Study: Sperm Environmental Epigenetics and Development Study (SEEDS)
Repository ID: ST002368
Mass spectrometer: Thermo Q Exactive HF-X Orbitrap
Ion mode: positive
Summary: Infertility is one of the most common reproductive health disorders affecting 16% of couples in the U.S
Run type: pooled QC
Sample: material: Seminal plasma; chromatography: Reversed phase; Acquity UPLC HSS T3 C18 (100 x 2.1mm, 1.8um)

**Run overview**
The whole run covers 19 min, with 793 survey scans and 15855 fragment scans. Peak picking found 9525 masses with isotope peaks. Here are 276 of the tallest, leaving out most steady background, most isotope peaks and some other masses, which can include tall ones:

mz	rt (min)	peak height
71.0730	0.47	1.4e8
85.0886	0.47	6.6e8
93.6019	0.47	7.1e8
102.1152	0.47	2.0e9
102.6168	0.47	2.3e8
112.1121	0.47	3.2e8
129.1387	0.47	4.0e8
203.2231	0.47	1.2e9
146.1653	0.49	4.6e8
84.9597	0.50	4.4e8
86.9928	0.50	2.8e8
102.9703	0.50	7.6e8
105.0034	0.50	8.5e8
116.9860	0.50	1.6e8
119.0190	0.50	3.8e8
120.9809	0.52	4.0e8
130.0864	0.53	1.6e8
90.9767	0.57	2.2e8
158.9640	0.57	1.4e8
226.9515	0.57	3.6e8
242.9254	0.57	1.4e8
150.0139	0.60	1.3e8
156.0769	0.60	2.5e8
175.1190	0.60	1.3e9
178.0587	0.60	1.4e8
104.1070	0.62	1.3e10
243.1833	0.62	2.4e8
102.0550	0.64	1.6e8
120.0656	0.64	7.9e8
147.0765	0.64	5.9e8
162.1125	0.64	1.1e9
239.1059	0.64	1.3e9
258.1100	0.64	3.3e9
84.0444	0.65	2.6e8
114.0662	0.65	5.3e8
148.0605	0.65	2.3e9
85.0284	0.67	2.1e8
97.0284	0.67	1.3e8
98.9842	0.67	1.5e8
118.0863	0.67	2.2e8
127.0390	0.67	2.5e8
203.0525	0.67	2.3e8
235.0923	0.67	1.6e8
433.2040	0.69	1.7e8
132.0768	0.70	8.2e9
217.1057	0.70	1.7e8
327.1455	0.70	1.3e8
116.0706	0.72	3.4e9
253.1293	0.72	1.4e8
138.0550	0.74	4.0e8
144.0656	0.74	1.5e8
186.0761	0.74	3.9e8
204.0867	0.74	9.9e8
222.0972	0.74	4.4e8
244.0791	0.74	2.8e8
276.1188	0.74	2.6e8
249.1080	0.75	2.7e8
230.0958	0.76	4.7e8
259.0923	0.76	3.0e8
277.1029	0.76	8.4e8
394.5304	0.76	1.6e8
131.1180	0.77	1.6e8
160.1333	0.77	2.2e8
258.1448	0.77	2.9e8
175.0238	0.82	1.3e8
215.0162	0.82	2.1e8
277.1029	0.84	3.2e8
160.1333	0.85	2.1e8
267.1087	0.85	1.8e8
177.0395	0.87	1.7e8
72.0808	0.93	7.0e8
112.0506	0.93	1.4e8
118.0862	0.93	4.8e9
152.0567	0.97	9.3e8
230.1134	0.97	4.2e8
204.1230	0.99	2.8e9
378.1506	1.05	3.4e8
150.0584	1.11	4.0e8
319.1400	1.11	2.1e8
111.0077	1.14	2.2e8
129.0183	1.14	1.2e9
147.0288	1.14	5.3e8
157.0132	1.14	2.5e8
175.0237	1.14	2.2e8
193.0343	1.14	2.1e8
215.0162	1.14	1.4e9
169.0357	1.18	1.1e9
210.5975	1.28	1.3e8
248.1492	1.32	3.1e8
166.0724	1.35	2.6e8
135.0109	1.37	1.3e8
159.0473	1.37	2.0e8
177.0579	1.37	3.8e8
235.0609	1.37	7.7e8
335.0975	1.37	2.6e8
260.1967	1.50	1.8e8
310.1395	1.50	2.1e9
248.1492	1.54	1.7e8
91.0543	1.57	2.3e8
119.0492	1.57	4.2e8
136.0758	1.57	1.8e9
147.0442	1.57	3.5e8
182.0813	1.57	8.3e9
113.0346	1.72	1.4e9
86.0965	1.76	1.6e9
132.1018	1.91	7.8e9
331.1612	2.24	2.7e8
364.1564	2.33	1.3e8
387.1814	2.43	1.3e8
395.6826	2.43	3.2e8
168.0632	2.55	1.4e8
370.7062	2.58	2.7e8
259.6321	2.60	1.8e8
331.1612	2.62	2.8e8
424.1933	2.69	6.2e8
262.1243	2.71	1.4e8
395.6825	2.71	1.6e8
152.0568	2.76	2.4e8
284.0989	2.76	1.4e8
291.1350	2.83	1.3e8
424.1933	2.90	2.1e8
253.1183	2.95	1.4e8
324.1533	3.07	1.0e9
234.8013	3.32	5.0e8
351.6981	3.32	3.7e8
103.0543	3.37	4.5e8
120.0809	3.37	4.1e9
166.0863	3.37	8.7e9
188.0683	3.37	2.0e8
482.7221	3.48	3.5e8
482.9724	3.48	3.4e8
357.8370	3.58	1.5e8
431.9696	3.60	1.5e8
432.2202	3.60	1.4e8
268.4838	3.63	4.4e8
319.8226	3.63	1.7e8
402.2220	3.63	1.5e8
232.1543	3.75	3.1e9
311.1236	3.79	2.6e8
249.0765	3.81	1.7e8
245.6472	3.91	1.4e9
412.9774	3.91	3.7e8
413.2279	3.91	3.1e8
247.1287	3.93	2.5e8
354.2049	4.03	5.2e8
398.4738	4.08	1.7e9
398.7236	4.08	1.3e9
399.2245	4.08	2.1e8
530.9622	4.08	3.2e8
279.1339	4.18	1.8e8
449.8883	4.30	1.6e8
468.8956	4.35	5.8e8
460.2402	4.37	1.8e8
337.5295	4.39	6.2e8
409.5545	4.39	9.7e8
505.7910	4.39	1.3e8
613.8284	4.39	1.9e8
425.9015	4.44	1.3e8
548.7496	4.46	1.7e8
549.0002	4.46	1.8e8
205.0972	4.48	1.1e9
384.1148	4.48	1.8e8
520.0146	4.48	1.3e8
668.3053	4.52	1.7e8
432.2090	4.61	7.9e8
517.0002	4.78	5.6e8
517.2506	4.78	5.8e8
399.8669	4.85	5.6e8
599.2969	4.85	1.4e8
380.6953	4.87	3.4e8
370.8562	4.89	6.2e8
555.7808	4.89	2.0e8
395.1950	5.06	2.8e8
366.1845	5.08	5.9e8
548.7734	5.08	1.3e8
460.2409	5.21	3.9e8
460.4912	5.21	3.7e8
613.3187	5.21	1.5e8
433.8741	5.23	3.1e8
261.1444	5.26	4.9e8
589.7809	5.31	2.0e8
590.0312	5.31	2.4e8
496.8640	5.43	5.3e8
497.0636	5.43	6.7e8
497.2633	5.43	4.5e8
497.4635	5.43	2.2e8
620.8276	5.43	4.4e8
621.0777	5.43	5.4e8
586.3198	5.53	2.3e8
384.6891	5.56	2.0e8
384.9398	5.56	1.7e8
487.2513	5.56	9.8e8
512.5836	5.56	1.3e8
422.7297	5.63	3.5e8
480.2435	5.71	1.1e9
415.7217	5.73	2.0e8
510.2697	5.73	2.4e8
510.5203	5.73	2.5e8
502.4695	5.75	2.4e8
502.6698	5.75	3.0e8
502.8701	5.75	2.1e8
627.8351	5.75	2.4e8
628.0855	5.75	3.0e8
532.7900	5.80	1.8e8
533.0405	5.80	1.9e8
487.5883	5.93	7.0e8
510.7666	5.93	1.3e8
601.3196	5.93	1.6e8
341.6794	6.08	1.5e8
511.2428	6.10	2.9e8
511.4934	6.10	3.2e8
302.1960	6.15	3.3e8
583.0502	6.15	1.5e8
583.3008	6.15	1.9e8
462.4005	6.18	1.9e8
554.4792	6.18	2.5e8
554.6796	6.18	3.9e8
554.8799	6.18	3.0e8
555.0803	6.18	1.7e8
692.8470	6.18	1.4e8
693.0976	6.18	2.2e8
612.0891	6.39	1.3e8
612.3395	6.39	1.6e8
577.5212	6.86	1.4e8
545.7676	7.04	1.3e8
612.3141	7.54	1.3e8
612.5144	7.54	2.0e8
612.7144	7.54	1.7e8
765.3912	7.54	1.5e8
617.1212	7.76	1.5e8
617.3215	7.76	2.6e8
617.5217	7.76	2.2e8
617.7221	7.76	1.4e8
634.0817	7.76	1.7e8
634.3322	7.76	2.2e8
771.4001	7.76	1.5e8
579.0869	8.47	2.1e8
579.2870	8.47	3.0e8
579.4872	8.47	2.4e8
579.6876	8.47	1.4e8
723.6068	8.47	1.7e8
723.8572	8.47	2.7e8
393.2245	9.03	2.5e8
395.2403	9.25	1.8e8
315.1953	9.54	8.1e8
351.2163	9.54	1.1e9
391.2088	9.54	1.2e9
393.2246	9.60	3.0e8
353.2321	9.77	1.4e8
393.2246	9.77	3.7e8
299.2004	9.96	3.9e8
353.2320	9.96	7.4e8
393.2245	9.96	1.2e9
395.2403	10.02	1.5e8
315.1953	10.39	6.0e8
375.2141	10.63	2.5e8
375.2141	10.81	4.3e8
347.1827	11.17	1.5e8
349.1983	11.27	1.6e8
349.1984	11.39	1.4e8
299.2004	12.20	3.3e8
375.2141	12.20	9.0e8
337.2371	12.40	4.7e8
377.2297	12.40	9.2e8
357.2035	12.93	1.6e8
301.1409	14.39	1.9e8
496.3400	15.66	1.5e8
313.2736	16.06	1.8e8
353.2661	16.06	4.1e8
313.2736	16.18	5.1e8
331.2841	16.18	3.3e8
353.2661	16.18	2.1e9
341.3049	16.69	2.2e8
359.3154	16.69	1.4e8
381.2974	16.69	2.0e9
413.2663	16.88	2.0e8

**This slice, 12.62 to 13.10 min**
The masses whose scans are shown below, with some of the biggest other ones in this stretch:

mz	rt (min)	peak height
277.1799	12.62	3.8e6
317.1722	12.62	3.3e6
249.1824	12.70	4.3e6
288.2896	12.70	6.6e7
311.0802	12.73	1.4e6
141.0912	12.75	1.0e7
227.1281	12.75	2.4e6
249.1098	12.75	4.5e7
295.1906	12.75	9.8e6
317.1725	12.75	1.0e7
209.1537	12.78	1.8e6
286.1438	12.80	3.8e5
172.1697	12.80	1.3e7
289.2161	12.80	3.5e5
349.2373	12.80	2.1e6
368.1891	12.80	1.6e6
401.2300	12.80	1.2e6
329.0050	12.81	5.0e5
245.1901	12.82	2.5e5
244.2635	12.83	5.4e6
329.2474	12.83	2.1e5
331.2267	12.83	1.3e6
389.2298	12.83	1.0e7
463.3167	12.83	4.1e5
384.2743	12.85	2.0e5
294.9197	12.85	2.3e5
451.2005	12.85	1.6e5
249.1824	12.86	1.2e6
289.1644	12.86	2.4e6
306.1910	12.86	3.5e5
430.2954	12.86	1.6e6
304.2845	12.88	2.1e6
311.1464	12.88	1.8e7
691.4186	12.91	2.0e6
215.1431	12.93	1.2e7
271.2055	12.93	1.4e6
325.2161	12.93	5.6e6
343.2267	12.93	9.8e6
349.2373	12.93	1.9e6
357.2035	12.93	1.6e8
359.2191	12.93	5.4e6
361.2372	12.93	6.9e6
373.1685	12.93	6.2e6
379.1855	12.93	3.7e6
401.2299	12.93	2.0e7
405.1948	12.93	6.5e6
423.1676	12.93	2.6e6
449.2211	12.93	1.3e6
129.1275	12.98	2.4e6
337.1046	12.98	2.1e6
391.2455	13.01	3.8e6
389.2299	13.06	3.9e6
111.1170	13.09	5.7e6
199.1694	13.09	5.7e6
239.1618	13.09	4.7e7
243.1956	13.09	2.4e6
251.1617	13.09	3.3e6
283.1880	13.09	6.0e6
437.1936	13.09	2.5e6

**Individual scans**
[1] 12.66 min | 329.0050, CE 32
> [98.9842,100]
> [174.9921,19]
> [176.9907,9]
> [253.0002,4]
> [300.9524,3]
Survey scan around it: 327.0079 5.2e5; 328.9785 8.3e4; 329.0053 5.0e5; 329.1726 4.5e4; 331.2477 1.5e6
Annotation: Ion formula probably C9H19Cl3O4P+. The selected precursor is its M+2 isotope peak.

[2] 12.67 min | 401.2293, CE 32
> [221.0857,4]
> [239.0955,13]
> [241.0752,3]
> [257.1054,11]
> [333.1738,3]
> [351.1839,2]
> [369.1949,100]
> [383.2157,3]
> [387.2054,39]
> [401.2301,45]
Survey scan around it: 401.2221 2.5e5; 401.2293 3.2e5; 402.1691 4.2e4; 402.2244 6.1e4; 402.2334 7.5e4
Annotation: Ion formula probably C22H34NaO5+. A better scan would help confirm this. Some main peaks are unassigned, so the spectrum may be mixed.

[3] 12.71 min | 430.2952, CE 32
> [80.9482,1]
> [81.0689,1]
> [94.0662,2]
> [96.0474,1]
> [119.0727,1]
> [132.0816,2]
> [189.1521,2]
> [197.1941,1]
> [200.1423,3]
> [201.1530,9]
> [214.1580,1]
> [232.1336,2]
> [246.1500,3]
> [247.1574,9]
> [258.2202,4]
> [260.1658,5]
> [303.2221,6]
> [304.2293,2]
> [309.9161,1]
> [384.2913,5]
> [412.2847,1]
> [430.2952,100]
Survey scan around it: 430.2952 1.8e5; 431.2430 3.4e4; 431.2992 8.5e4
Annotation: Ion formula C26H40NO4+; adduct and structure open.

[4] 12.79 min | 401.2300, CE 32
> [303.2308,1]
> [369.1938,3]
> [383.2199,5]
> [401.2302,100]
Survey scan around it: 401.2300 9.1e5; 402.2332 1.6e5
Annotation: Ion formula probably C22H34NaO5+.
Fragment ions: 303.2308 C18H32NaO2+ (loss of C4H2O3); 383.2199 C22H32NaO4+ (loss of H2O); 401.2302 precursor

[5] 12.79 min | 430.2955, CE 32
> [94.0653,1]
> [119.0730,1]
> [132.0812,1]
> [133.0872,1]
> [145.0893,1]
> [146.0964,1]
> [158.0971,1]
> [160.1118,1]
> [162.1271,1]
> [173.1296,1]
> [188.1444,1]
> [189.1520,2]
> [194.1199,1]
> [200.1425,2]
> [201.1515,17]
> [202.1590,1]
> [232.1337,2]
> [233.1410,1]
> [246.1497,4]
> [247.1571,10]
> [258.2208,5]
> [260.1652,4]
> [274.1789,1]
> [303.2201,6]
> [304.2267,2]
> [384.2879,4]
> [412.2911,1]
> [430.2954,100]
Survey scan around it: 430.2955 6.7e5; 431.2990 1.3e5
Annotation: Ion formula C26H40NO4+; adduct and structure open.
Fragment ions: 94.0653 C6H8N+; 132.0812 C9H10N+; 158.0971 C11H12N+; 160.1118 C11H14N+; 162.1271 C11H16N+; 188.1444 C13H18N+; 189.1520 C13H19N+•; 201.1515 C14H19N+•; 202.1590 C14H20N+; 232.1337 C14H18NO2+ (loss of C12H22O2); 246.1497 C15H20NO2+ (loss of C11H20O2); 247.1571 C15H21NO2+•; 260.1652 C16H22NO2+ (loss of C10H18O2); 303.2201 C19H29NO2+•; 304.2267 C19H30NO2+ (loss of C7H10O2); 430.2954 precursor

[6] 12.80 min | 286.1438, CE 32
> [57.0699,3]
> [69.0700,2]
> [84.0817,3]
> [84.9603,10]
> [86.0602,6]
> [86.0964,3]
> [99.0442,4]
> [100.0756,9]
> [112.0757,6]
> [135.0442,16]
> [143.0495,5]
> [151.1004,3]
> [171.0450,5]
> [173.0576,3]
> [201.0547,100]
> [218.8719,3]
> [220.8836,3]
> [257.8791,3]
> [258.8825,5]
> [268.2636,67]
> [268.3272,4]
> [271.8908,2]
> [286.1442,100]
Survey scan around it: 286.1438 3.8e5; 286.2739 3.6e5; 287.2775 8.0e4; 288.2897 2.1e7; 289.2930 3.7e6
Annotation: Ion formula C17H20NO3+; adduct and structure open. Likely class: Benzodioxoles.
Fragment ions: 86.0602 C4H8NO+; 100.0756 C5H10NO+ (loss of C12H10O2); 112.0757 C6H10NO+ (loss of C11H10O2); 135.0442 C8H7O2+ (loss of C9H13NO); 143.0495 C10H7O+ (loss of C7H13NO2); 171.0450 C11H7O2+ (loss of C6H13NO); 201.0547 C12H9O3+ (loss of C5H11N); 286.1442 precursor

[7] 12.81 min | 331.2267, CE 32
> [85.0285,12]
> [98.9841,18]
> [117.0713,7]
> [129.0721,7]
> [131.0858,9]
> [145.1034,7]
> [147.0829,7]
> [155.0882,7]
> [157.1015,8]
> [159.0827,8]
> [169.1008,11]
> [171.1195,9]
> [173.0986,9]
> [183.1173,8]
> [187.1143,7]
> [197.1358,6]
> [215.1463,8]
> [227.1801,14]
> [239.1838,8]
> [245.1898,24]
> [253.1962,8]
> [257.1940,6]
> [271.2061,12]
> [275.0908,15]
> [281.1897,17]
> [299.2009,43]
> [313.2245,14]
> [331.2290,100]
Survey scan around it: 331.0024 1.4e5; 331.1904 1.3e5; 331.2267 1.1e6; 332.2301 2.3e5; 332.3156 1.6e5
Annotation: Ion formula C21H31O3+; adduct and structure open.

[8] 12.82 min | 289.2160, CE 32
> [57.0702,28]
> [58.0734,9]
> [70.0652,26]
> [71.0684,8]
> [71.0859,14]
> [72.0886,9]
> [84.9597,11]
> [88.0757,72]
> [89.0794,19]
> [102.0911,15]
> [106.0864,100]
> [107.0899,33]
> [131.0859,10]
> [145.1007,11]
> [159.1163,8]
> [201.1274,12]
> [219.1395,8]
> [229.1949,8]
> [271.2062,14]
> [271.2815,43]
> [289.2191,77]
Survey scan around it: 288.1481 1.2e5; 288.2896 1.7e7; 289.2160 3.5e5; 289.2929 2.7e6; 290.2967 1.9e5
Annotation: Fragments with one fitting formula: 145.1007 C11H13+, 131.0859 C10H11+, 88.0757 C4H10NO+, 71.0859 C5H11+, 70.0652 C4H8N+, 57.0702 C4H9+. Often a marker: 70.0652 (proline immonium); isomers are possible. The spectrum may be mixed.

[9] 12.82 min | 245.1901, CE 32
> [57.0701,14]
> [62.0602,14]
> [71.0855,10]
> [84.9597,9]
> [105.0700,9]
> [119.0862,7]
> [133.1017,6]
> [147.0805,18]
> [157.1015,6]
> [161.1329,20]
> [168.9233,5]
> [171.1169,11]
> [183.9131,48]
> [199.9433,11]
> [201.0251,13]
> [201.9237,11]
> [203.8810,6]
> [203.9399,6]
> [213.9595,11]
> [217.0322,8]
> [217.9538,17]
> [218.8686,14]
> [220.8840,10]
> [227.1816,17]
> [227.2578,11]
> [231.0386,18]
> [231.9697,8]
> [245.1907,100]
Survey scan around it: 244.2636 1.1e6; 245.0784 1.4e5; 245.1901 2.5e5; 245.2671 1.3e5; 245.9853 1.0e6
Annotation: Ion formula probably C17H25O+. Possibly formed in the source. The spectrum may be mixed.

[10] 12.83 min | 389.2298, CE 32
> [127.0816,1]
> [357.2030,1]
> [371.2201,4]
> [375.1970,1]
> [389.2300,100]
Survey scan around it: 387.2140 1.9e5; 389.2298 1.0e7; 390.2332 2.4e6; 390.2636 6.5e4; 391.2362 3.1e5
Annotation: Ion formula C21H34NaO5+; adduct and structure open.
Possible structures for C21H34O5 [M+Na]+ (probability): 0.07 Prostaglandin E2 methyl ester, CCCCCC(O)C=CC1C(O)CC(=O)C1CC=CCCCC(=O)OC; 0.06 Arbaprostil, CCCCCC(C)(O)C=CC1C(O)CC(=O)C1CC=CCCCC(=O)O; 0.87 other
Fragment ions: 357.2030 C20H30NaO4+ (loss of CH4O); 371.2201 C21H32NaO4+ (loss of H2O); 389.2300 precursor

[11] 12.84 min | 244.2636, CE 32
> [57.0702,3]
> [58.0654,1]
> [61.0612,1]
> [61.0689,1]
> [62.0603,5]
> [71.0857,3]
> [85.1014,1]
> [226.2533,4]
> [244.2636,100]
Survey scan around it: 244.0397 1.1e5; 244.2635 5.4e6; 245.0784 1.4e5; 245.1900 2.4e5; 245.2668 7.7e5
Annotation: Ion C15H34NO+, likely [M+H]+ of C15H33NO; structure open.
Possible structures for C15H33NO [M+H]+ (probability): 0.15 2-(tridecan-2-ylamino)ethanol, CCCCCCCCCCCC(C)NCCO; 0.85 other
Fragment ions: 57.0702 C4H9+ (loss of C11H25NO); 58.0654 C3H8N+ (loss of C12H26O); 62.0603 C2H8NO+ (loss of C13H26); 71.0857 C5H11+ (loss of C10H23NO); 85.1014 C6H13+ (loss of C9H21NO); 226.2533 C15H32N+ (loss of H2O); 244.2636 precursor

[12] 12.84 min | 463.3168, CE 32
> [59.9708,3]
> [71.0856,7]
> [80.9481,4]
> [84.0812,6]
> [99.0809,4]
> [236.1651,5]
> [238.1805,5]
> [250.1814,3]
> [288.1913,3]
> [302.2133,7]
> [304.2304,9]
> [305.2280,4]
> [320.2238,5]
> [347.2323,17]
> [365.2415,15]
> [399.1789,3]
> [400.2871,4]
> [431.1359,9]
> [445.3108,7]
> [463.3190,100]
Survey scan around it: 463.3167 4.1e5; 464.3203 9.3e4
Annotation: Fragments with one fitting formula: 99.0809 C6H11O+, 84.0812 C5H10N+, 71.0856 C5H11+. Often a marker: 84.0812 (lysine or pipecolate immonium); isomers are possible.

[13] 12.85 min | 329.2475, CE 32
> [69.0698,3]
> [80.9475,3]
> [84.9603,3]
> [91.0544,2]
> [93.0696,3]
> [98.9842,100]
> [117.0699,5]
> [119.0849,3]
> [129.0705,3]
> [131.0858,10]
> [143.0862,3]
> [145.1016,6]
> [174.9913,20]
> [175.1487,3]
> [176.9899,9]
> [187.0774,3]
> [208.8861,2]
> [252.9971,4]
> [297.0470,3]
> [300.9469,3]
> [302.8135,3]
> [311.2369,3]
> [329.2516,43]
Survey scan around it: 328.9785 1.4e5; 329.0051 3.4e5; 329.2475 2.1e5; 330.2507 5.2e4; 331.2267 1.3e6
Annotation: Ion formula C22H33O2+; adduct and structure open. A better scan would help confirm this. Some main peaks are unassigned, so the spectrum may be mixed. The spectrum may be mixed.

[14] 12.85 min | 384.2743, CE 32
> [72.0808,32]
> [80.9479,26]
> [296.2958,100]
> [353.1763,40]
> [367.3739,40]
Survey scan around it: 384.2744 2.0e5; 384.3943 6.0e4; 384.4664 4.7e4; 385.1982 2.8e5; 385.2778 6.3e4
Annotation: Ion formula probably C21H38NO5+.
Fragment ions: 72.0808 C4H10N+; 296.2958 C19H38NO+ (loss of C2O4)

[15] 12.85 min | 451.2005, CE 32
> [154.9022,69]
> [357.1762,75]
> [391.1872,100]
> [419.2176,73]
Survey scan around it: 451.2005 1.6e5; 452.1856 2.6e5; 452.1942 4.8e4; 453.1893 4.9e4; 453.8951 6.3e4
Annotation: Ion formula probably C20H37O7P2+.

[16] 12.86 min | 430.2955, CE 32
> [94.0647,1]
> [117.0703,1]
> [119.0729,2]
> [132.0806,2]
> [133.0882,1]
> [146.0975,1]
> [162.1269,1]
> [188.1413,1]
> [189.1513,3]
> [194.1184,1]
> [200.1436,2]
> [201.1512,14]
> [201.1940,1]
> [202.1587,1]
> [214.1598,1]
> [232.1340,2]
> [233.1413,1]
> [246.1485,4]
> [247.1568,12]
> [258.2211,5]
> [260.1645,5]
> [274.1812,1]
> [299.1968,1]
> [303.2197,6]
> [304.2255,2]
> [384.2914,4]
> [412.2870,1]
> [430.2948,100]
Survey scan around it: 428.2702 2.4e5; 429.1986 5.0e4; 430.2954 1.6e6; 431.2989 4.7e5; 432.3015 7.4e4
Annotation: Ion formula C26H40NO4+; adduct and structure open.
Fragment ions: 94.0647 C6H8N+; 117.0703 C9H9+; 119.0729 C8H9N+•; 132.0806 C9H10N+; 146.0975 C10H12N+; 162.1269 C11H16N+; 189.1513 C13H19N+•; 194.1184 C11H16NO2+; 200.1436 C14H18N+; 201.1512 C14H19N+•; 202.1587 C14H20N+; 214.1598 C15H20N+; 232.1340 C14H18NO2+ (loss of C12H22O2); 246.1485 C15H20NO2+ (loss of C11H20O2); 247.1568 C15H21NO2+•; 258.2211 C18H28N+ (loss of C8H12O4); 260.1645 C16H22NO2+ (loss of C10H18O2); 274.1812 C17H24NO2+ (loss of C9H16O2); 303.2197 C19H29NO2+•; 384.2914 C25H38NO2+ (loss of CH2O2); 430.2948 precursor

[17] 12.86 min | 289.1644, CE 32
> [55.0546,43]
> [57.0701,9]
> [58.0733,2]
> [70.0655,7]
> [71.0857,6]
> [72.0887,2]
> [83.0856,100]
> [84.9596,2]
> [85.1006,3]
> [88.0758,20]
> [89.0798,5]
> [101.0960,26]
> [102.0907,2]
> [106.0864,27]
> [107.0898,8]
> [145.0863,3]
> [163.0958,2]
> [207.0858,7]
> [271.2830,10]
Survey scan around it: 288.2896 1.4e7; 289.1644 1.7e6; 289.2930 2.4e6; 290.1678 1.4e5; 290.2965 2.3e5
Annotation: Ion formula probably C14H25O6+. The spectrum may be mixed.
Possible structures (probability): 0.33 1,3,10,12-tetraoxacyclooctadecane-2,11-dione, O=C1OCCCCCCOC(=O)OCCCCCCO1 as [M+H]+; 0.04 4-methyl-4-propan-2-yl-1,3-dioxolan-2-one, CC(C)C1(C)COC(=O)O1 as [2M+H]+; 0.63 other
Fragment ions: 55.0546 C4H7+; 57.0701 C4H9+; 71.0857 C5H11+; 83.0856 C6H11+; 101.0960 C6H13O+ (loss of C8H12O5); 207.0858 C8H15O6+ (loss of C6H10)

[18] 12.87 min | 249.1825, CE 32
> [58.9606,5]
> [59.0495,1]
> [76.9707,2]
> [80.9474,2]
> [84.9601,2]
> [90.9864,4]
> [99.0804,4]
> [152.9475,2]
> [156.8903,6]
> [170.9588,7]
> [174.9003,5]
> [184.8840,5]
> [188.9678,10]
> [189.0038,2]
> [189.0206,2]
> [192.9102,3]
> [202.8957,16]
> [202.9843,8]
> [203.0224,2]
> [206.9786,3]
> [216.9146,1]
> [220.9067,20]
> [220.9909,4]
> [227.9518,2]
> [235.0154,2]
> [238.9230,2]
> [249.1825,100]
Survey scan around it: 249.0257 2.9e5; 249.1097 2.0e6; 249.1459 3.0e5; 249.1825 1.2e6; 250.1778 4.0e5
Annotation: Likely inorganic or metal-containing ion. The spectrum may be mixed.

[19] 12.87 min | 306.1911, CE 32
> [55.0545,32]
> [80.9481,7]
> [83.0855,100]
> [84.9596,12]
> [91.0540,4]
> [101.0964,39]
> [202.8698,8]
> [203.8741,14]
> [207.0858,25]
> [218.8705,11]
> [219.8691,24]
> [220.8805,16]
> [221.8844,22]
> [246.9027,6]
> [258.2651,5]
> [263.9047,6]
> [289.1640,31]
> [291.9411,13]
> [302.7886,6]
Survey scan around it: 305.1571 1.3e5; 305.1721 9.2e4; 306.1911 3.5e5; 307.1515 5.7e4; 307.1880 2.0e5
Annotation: Ion C14H28NO6+, likely [M+NH4]+ of C14H24O6; structure open.
Possible structures for C14H24O6 [M+NH4]+ (probability): 0.49 1,3,10,12-tetraoxacyclooctadecane-2,11-dione, O=C1OCCCCCCOC(=O)OCCCCCCO1; 0.07 6,14-dimethyl-1,3,9,11-tetraoxacyclohexadecane-2,10-dione, CC1CCOC(=O)OCCC(C)CCOC(=O)OCC1; 0.44 other
Fragment ions: 55.0545 C4H7+; 83.0855 C6H11+; 91.0540 C7H7+; 101.0964 C6H13O+; 207.0858 C8H15O6+ (loss of C6H13N); 289.1640 C14H25O6+ (loss of NH3)

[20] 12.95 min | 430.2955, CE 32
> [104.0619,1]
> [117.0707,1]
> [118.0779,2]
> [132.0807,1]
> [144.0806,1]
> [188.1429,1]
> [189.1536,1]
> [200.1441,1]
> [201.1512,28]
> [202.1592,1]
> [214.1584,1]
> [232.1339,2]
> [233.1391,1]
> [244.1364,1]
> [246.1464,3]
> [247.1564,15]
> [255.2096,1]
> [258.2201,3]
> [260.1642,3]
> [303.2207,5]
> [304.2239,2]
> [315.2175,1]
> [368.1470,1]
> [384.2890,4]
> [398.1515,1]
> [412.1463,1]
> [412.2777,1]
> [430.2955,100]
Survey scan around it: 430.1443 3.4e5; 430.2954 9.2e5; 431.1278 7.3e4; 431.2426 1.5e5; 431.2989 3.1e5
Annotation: Ion formula C26H40NO4+; adduct and structure open.
Fragment ions: 117.0707 C9H9+; 201.1512 C14H19N+•; 202.1592 C14H20N+; 232.1339 C14H18NO2+ (loss of C12H22O2); 247.1564 C15H21NO2+•; 260.1642 C16H22NO2+ (loss of C10H18O2); 303.2207 C19H29NO2+•; 384.2890 C25H38NO2+ (loss of CH2O2); 430.2955 precursor

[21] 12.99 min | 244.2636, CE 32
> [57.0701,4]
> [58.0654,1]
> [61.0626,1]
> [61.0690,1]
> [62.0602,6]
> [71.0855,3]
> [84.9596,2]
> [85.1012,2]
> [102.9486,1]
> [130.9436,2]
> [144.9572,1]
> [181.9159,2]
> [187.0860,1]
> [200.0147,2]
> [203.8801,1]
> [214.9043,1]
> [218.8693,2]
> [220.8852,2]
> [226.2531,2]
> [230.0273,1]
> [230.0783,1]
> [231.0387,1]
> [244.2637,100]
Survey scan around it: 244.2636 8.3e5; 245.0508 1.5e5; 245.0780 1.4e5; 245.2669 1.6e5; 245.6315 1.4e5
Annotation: Ion formula probably C15H34NO+.

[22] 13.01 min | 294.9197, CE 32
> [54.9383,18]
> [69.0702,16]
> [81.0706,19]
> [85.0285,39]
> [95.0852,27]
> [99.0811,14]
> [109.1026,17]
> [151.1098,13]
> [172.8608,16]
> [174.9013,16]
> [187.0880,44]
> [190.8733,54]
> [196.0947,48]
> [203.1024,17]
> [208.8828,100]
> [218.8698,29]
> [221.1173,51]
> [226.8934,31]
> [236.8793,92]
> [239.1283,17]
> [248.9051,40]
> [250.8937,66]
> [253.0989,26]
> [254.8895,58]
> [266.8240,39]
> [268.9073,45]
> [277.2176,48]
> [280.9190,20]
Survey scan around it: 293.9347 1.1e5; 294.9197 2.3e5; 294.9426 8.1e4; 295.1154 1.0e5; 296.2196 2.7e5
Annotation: Likely inorganic or metal-containing ion. A better scan would help confirm this. The spectrum may be mixed.

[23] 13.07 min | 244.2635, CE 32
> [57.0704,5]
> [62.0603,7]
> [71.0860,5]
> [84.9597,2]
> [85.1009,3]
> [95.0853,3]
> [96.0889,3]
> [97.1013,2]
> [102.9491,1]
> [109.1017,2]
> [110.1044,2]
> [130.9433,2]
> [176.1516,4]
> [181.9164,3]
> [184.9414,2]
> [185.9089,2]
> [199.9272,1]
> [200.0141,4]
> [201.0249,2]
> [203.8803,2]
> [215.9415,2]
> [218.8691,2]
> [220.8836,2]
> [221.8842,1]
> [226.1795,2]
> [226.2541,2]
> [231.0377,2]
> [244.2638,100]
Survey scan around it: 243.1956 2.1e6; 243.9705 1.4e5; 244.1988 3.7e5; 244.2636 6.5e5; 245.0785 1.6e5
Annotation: Ion formula probably C15H34NO+. The spectrum may be mixed.

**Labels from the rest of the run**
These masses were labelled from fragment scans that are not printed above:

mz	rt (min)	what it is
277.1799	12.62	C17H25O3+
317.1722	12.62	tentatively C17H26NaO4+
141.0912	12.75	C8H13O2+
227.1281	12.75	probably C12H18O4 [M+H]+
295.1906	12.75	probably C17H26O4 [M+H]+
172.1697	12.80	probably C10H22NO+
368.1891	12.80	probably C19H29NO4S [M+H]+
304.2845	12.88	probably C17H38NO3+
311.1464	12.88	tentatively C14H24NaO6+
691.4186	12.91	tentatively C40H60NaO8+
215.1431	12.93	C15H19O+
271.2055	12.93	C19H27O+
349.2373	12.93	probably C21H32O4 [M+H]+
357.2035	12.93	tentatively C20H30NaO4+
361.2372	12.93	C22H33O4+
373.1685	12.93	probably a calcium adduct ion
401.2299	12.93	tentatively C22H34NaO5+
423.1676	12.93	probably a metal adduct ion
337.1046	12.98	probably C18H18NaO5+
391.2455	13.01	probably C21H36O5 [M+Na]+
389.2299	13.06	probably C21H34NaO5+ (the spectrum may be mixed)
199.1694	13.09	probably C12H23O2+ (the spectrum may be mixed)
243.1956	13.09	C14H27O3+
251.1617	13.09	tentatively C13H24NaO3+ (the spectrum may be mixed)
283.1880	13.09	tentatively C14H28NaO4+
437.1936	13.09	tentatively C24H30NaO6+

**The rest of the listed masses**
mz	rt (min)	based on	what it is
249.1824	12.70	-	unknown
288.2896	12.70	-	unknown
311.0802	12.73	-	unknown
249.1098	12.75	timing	probably [M+Na]+ of the molecule that gives 227.1281 (C12H18O4)
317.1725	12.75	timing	probably [M+Na]+ of the molecule that gives 295.1906 (C17H26O4)
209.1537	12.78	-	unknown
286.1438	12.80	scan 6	C17H20NO3+
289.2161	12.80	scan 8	unknown
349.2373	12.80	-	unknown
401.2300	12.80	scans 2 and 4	tentatively C22H34NaO5+ (the spectrum may be mixed)
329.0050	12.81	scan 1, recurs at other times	perhaps an isotope peak of C9H19Cl3O4P+ (perhaps background, or a peak's tail)
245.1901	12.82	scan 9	tentatively C17H25O+ (the spectrum may be mixed)
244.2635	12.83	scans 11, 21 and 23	probably C15H33NO [M+H]+
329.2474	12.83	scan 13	probably C22H33O2+ (the spectrum may be mixed)
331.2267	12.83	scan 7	probably C21H31O3+
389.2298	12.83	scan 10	C21H34NaO5+
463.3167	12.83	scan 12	unknown
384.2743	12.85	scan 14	tentatively C21H38NO5+
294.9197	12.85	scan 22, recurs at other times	probably an inorganic or metal-containing ion (perhaps background, or a peak's tail)
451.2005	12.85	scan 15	tentatively C20H37O7P2+
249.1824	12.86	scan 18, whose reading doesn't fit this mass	unknown
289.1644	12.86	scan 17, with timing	probably [M+H]+ of the molecule that gives 306.1910 (C14H24O6)
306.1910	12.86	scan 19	probably C14H24O6 [M+NH4]+
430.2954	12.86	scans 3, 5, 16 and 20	probably C26H40NO4+
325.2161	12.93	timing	probably [M+H-2H2O]+ of the molecule that gives 361.2372 (C22H32O4)
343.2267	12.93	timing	probably [M+H-H2O]+ of the molecule that gives 361.2372 (C22H32O4)
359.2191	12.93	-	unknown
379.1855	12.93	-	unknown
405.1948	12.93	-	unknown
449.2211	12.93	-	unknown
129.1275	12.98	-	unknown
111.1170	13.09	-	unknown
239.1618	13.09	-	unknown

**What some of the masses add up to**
- At 12.75 min, 2 masses probably come from one molecule, C17H26O4: 295.1906 [M+H]+ and 317.1725 [M+Na]+.
- At 12.75 min, 2 masses probably come from one molecule, C12H18O4: 227.1281 [M+H]+ and 249.1098 [M+Na]+.
- At 12.86 min, 2 masses probably come from one molecule, C14H24O6: 306.1910 [M+NH4]+ and 289.1644 [M+H]+.
- At 12.93 min, 3 masses probably come from one molecule, C22H32O4: 361.2372 [M+H]+, 343.2267 [M+H-H2O]+ and 325.2161 [M+H-2H2O]+.